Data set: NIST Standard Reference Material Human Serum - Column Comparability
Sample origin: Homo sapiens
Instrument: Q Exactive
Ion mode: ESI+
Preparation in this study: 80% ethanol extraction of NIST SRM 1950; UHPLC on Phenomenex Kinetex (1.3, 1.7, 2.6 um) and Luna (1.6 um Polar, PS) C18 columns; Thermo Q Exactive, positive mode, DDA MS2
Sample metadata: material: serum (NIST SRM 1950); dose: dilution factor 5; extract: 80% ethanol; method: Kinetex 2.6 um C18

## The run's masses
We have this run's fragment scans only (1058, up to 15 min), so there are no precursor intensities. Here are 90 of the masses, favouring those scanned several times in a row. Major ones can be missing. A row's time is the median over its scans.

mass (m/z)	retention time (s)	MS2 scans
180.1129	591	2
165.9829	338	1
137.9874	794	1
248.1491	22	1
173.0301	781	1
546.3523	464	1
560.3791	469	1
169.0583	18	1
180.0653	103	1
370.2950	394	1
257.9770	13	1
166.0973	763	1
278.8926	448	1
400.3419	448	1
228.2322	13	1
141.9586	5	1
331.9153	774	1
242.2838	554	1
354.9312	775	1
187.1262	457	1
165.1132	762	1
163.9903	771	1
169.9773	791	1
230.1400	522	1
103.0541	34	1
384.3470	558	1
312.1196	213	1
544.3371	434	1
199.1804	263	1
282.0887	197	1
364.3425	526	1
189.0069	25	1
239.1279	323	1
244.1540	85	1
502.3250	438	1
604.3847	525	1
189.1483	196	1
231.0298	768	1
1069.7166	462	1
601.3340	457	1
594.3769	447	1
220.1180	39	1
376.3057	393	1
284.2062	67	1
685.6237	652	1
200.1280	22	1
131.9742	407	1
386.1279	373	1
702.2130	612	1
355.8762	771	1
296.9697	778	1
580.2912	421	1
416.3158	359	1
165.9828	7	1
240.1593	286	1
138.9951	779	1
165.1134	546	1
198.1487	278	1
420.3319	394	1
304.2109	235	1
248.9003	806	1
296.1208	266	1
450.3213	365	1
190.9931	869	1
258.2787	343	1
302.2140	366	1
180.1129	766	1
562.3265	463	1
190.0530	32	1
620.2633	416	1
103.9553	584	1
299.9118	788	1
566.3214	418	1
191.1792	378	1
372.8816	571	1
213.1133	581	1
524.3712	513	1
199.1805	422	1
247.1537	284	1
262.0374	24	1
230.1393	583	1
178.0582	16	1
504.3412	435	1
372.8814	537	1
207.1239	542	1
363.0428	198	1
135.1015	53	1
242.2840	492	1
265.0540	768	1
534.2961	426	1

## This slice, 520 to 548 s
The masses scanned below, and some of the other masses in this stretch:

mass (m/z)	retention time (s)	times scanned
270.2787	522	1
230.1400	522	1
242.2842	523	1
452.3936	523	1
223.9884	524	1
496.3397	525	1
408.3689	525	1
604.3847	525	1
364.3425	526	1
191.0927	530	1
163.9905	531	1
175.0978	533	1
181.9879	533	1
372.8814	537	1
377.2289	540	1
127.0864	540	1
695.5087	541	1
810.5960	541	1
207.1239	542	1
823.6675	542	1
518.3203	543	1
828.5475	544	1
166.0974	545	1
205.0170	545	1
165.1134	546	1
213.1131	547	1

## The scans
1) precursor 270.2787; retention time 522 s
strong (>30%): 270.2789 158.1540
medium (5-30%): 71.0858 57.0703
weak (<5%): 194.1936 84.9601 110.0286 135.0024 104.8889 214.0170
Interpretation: Ion C17H36NO+, likely [M+H]+ of C17H35NO; structure open. Estimated probability 0.97.
Fragment ions:
  270.2789: C17H36NO+ (precursor)
  158.1540: C9H20NO+ (loss of C8H16)
  71.0858: C5H11+ (loss of C12H25NO)
  57.0703: C4H9+
Chance of each structure for C17H35NO [M+H]+:
  0.28 N,N-bis(2-ethylhexyl)formamide, CCCCC(CC)CN(C=O)CC(CC)CCCC
  0.06 N,N-dioctylformamide, CCCCCCCCN(C=O)CCCCCCCC
  0.04 N-octylnonanamide, CCCCCCCCNC(=O)CCCCCCCC
  0.62 something else

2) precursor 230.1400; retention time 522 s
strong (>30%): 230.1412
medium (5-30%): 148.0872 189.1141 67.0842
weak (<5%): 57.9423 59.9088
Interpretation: The ion is C12H16N5+. This ion alone may not settle the call. Estimated probability 0.94.
Fragment ions:
  230.1412: C12H16N5+ (precursor)
  189.1141: C10H13N4+ (loss of C2H3N)
  148.0872: C8H10N3+ (loss of C4H6N2)

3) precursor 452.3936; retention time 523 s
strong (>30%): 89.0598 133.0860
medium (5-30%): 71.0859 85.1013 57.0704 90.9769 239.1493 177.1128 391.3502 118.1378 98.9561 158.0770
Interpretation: [M+NH4]+ of C24H50O6; a weak lead is CCCCCCCCCCCCCCOCCOCCOCCOCCOCCO or something close to it. Estimated probability 0.52. Likely class: Organooxygen compounds.
Fragment ions:
  239.1493: C10H23O6+
  85.1013: C6H13+
  71.0859: C5H11+
  57.0704: C4H9+

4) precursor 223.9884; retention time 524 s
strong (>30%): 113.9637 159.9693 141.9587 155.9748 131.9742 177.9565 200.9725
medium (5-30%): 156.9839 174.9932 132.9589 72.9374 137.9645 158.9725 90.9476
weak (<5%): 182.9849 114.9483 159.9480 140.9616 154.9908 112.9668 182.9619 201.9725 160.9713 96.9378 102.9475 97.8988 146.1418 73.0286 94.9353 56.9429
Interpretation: Reads as inorganic or metal-containing ion. Estimated probability 0.80.

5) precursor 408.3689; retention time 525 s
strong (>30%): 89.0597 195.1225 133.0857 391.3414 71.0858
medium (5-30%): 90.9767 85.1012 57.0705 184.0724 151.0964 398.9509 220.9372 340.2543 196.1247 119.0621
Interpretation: [M+NH4]+ of C22H46O5; a weak lead is 2-[2-[2-(2-tetradecoxyethoxy)ethoxy]ethoxy]ethanol, CCCCCCCCCCCCCCOCCOCCOCCOCCO or something close to it. Estimated probability 0.67. Likely class: Organooxygen compounds.
Fragment ions:
  391.3414: C22H47O5+ (loss of NH3)
  195.1225: C8H19O5+
  151.0964: C6H15O4+
  85.1012: C6H13+
  71.0858: C5H11+
  57.0705: C4H9+

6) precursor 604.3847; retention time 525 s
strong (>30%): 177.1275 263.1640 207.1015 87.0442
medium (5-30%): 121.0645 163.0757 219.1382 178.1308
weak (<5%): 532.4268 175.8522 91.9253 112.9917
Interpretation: [M+NH4]+ of C34H50O8, probably Cc1cc(CCC(=O)OCCOCCOCCOC(=O)CCc2cc(C)c(O)c(C(C)(C)C)c2)cc(C(C)(C)C)c1O. Estimated probability 0.85. Likely class: Benzene and substituted derivatives.
Fragment ions:
  263.1640: C16H23O3+ (*CCOC(=O)CCc1cc(C)c(O)c(C(C)(C)C)c1)
  219.1382: C14H19O2+ (*C(=O)CCc1cc(C)c(O)c(C(C)(C)C)c1)
  207.1015: C12H15O3+
  177.1275: C12H17O+ (*Cc1cc(C)c(O)c(C(C)(C)C)c1)
  163.0757: C10H11O2+
  121.0645: C8H9O+
  87.0442: C4H7O2+
Chance of each structure for C34H50O8 [M+NH4]+:
  0.85 Cc1cc(CCC(=O)OCCOCCOCCOC(=O)CCc2cc(C)c(O)c(C(C)(C)C)c2)cc(C(C)(C)C)c1O
  0.15 something else

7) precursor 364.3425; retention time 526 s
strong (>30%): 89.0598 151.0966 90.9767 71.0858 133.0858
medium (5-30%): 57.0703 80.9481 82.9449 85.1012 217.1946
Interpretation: Ion C20H46NO4+, likely [M+NH4]+ of C20H42O4; structure open. Estimated probability 0.77. Likely class: Organooxygen compounds.
Fragment ions:
  151.0966: C6H15O4+
  85.1012: C6H13+
  71.0858: C5H11+
  57.0703: C4H9+
Chance of each structure for C20H42O4 [M+NH4]+:
  0.51 2-[2-(2-tetradecoxyethoxy)ethoxy]ethanol, CCCCCCCCCCCCCCOCCOCCOCCO
  0.05 2-[2-(2-tetradecan-2-yloxyethoxy)ethoxy]ethanol, CCCCCCCCCCCCC(C)OCCOCCOCCO
  0.44 something else

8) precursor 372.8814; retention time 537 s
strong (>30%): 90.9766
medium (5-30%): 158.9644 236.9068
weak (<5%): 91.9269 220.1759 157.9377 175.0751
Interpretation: Reads as inorganic or metal-containing ion. Estimated probability 0.80.

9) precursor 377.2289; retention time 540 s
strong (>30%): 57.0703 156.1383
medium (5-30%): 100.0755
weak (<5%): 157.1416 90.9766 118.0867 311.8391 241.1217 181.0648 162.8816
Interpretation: Small ions: 156.1383 C9H18NO+, 100.0755 C5H10NO+, 57.0703 C4H9+.

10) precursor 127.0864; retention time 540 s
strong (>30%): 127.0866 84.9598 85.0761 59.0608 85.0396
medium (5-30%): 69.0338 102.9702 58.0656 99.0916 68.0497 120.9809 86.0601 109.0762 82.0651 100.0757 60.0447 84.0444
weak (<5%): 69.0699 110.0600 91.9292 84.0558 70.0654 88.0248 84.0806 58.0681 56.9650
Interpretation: Ion C6H11N2O+, likely [M+H]+ of C6H10N2O; structure open. Estimated probability 0.86.
Fragment ions:
  127.0866: C6H11N2O+ (precursor)
  110.0600: C6H8NO+ (loss of NH3)
  109.0762: C6H9N2+ (loss of H2O)
  100.0757: C5H10NO+ (loss of HCN)
  99.0916: C5H11N2+ (loss of CO)
  86.0601: C4H8NO+ (loss of C2H3N)
  85.0761: C4H9N2+ (loss of C2H2O)
  85.0396: C3H5N2O+ (loss of C3H6)
  84.0444: C4H6NO+ (loss of C2H5N)
  82.0651: C5H8N+ (loss of CH3NO)
  70.0654: C4H8N+ (loss of C2H3NO)
  69.0699: C5H9+ (loss of CH2N2O)
  69.0338: C4H5O+ (loss of C2H6N2)
  68.0497: C4H6N+ (loss of C2H5NO)
  60.0447: C2H6NO+ (loss of C4H5N)
  59.0608: C2H7N2+ (loss of C4H4O)
  58.0656: C3H8N+ (loss of C3H3NO)
Chance of each structure for C6H10N2O [M+H]+:
  0.28 2,4-dimethyl-4,5-dihydro-1H-pyrimidin-6-one, CC1=NC(C)CC(=O)N1
  0.03 CC=CC(=O)NC(C)=N (in silico)
  0.69 something else

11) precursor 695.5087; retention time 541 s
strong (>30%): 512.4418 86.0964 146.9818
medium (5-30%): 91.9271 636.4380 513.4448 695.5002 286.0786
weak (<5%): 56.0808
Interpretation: Ion C37H73N2NaO6P+, likely [M+Na]+ of C37H73N2O6P; structure open. Estimated probability 0.97. Likely class: Sphingolipids.
Fragment ions:
  636.4380: C34H64NNaO6P+ (loss of C3H9N)
  512.4418: C32H59NNaO2+ (loss of C5H14NO4P)
  146.9818: C2H5NaO4P+
  86.0964: C5H12N+

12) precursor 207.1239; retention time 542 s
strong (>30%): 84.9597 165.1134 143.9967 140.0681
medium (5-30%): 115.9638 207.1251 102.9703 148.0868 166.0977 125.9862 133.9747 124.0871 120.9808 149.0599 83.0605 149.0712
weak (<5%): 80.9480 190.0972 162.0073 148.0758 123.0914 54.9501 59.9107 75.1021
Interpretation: Best ion formula, uncertain: C10H15N4O+. This ion alone may not settle the call. Some main peaks are unassigned, so the spectrum may be mixed.

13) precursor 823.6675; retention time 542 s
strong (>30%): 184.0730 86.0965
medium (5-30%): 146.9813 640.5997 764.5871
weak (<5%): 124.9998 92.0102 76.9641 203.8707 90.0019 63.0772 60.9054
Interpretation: Best ion formula, uncertain: C46H93N2NaO6P+. Estimated probability 0.58.
Fragment ions:
  640.5997: C41H79NNaO2+ (loss of C5H14NO4P)
  146.9813: C2H5NaO4P+
  86.0965: C5H12N+

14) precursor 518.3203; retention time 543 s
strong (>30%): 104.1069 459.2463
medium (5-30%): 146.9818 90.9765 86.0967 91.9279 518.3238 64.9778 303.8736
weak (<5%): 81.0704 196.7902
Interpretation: Probably LPC 16:0, C24H50NO7P, as [M+Na]+. Estimated probability 0.71.
Fragment ions:
  518.3238: C24H50NNaO7P+ (precursor)
  459.2463: C21H41NaO7P+ (loss of C3H9N)
  146.9818: C2H5NaO4P+
  104.1069: C5H14NO+
  86.0967: C5H12N+
  81.0704: C6H9+

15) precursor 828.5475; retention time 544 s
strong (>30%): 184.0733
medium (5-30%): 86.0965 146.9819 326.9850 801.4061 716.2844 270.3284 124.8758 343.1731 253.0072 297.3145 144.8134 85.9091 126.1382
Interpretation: Best ion formula, uncertain: C46H80NNaO8P+. A better scan would help confirm this. Estimated probability 0.65.
Fragment ions:
  297.3145: C20H41O+
  146.9819: C2H5NaO4P+
  86.0965: C5H12N+

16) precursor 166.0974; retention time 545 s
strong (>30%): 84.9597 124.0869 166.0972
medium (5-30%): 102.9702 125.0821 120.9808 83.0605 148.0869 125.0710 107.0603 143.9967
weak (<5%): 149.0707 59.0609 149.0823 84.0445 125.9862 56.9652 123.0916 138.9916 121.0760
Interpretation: Best ion formula, uncertain: C8H12N3O+.

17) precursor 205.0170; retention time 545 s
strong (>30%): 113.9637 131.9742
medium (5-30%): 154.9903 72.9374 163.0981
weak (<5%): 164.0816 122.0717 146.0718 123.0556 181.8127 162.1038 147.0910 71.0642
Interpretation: Reads as inorganic or metal-containing ion. Estimated probability 0.80.

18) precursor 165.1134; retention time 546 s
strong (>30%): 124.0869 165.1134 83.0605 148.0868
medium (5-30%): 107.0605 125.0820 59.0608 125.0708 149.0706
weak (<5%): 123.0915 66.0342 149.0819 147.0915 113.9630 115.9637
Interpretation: The ion is C8H13N4+. Estimated probability 1.00.
Fragment ions:
  165.1134: C8H13N4+ (precursor)
  148.0868: C8H10N3+ (loss of NH3)
  125.0820: C5H9N4+ (loss of C3H4)
  124.0869: C6H10N3+ (loss of C2H3N)
  123.0915: C7H11N2+ (loss of CH2N2)
  107.0605: C6H7N2+ (loss of C2H6N2)
  83.0605: C4H7N2+ (loss of C4H6N2)
  59.0608: C2H7N2+ (loss of C6H6N2)

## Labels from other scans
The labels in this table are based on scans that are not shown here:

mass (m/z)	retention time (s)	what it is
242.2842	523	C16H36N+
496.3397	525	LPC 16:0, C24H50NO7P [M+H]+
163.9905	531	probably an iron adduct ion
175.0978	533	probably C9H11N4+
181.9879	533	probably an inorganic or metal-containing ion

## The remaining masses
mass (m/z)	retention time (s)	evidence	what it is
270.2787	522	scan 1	probably C17H35NO [M+H]+
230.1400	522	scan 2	probably C12H16N5+
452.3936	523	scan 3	tentatively CCCCCCCCCCCCCCOCCOCCOCCOCCOCCO or an isomer, C24H50O6 [M+NH4]+, usually a lab contaminant
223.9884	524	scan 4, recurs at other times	probably an inorganic or metal-containing ion (perhaps background, or a peak's tail)
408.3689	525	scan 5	tentatively 2-[2-[2-(2-tetradecoxyethoxy)ethoxy]ethoxy]ethanol or an isomer, C22H46O5 [M+NH4]+, usually a lab contaminant
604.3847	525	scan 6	likely Cc1cc(CCC(=O)OCCOCCOCCOC(=O)CCc2cc(C)c(O)c(C(C)(C)C)c2)cc(C(C)(C)C)c1O, C34H50O8 [M+NH4]+, usually a lab contaminant
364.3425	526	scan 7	probably C20H42O4 [M+NH4]+
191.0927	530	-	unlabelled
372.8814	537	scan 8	probably an inorganic or metal-containing ion
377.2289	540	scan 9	unlabelled
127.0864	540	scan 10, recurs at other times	probably C6H10N2O [M+H]+ (perhaps background, or a peak's tail)
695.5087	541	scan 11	probably C37H73N2O6P [M+Na]+
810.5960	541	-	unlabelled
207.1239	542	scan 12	tentatively C10H15N4O+ (the spectrum may be mixed)
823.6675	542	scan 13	tentatively C46H93N2NaO6P+
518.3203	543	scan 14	likely LPC 16:0, C24H50NO7P [M+Na]+
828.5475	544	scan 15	tentatively C46H80NNaO8P+
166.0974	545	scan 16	tentatively C8H12N3O+
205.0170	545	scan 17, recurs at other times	probably an inorganic or metal-containing ion (perhaps background, or a peak's tail)
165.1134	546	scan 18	C8H13N4+
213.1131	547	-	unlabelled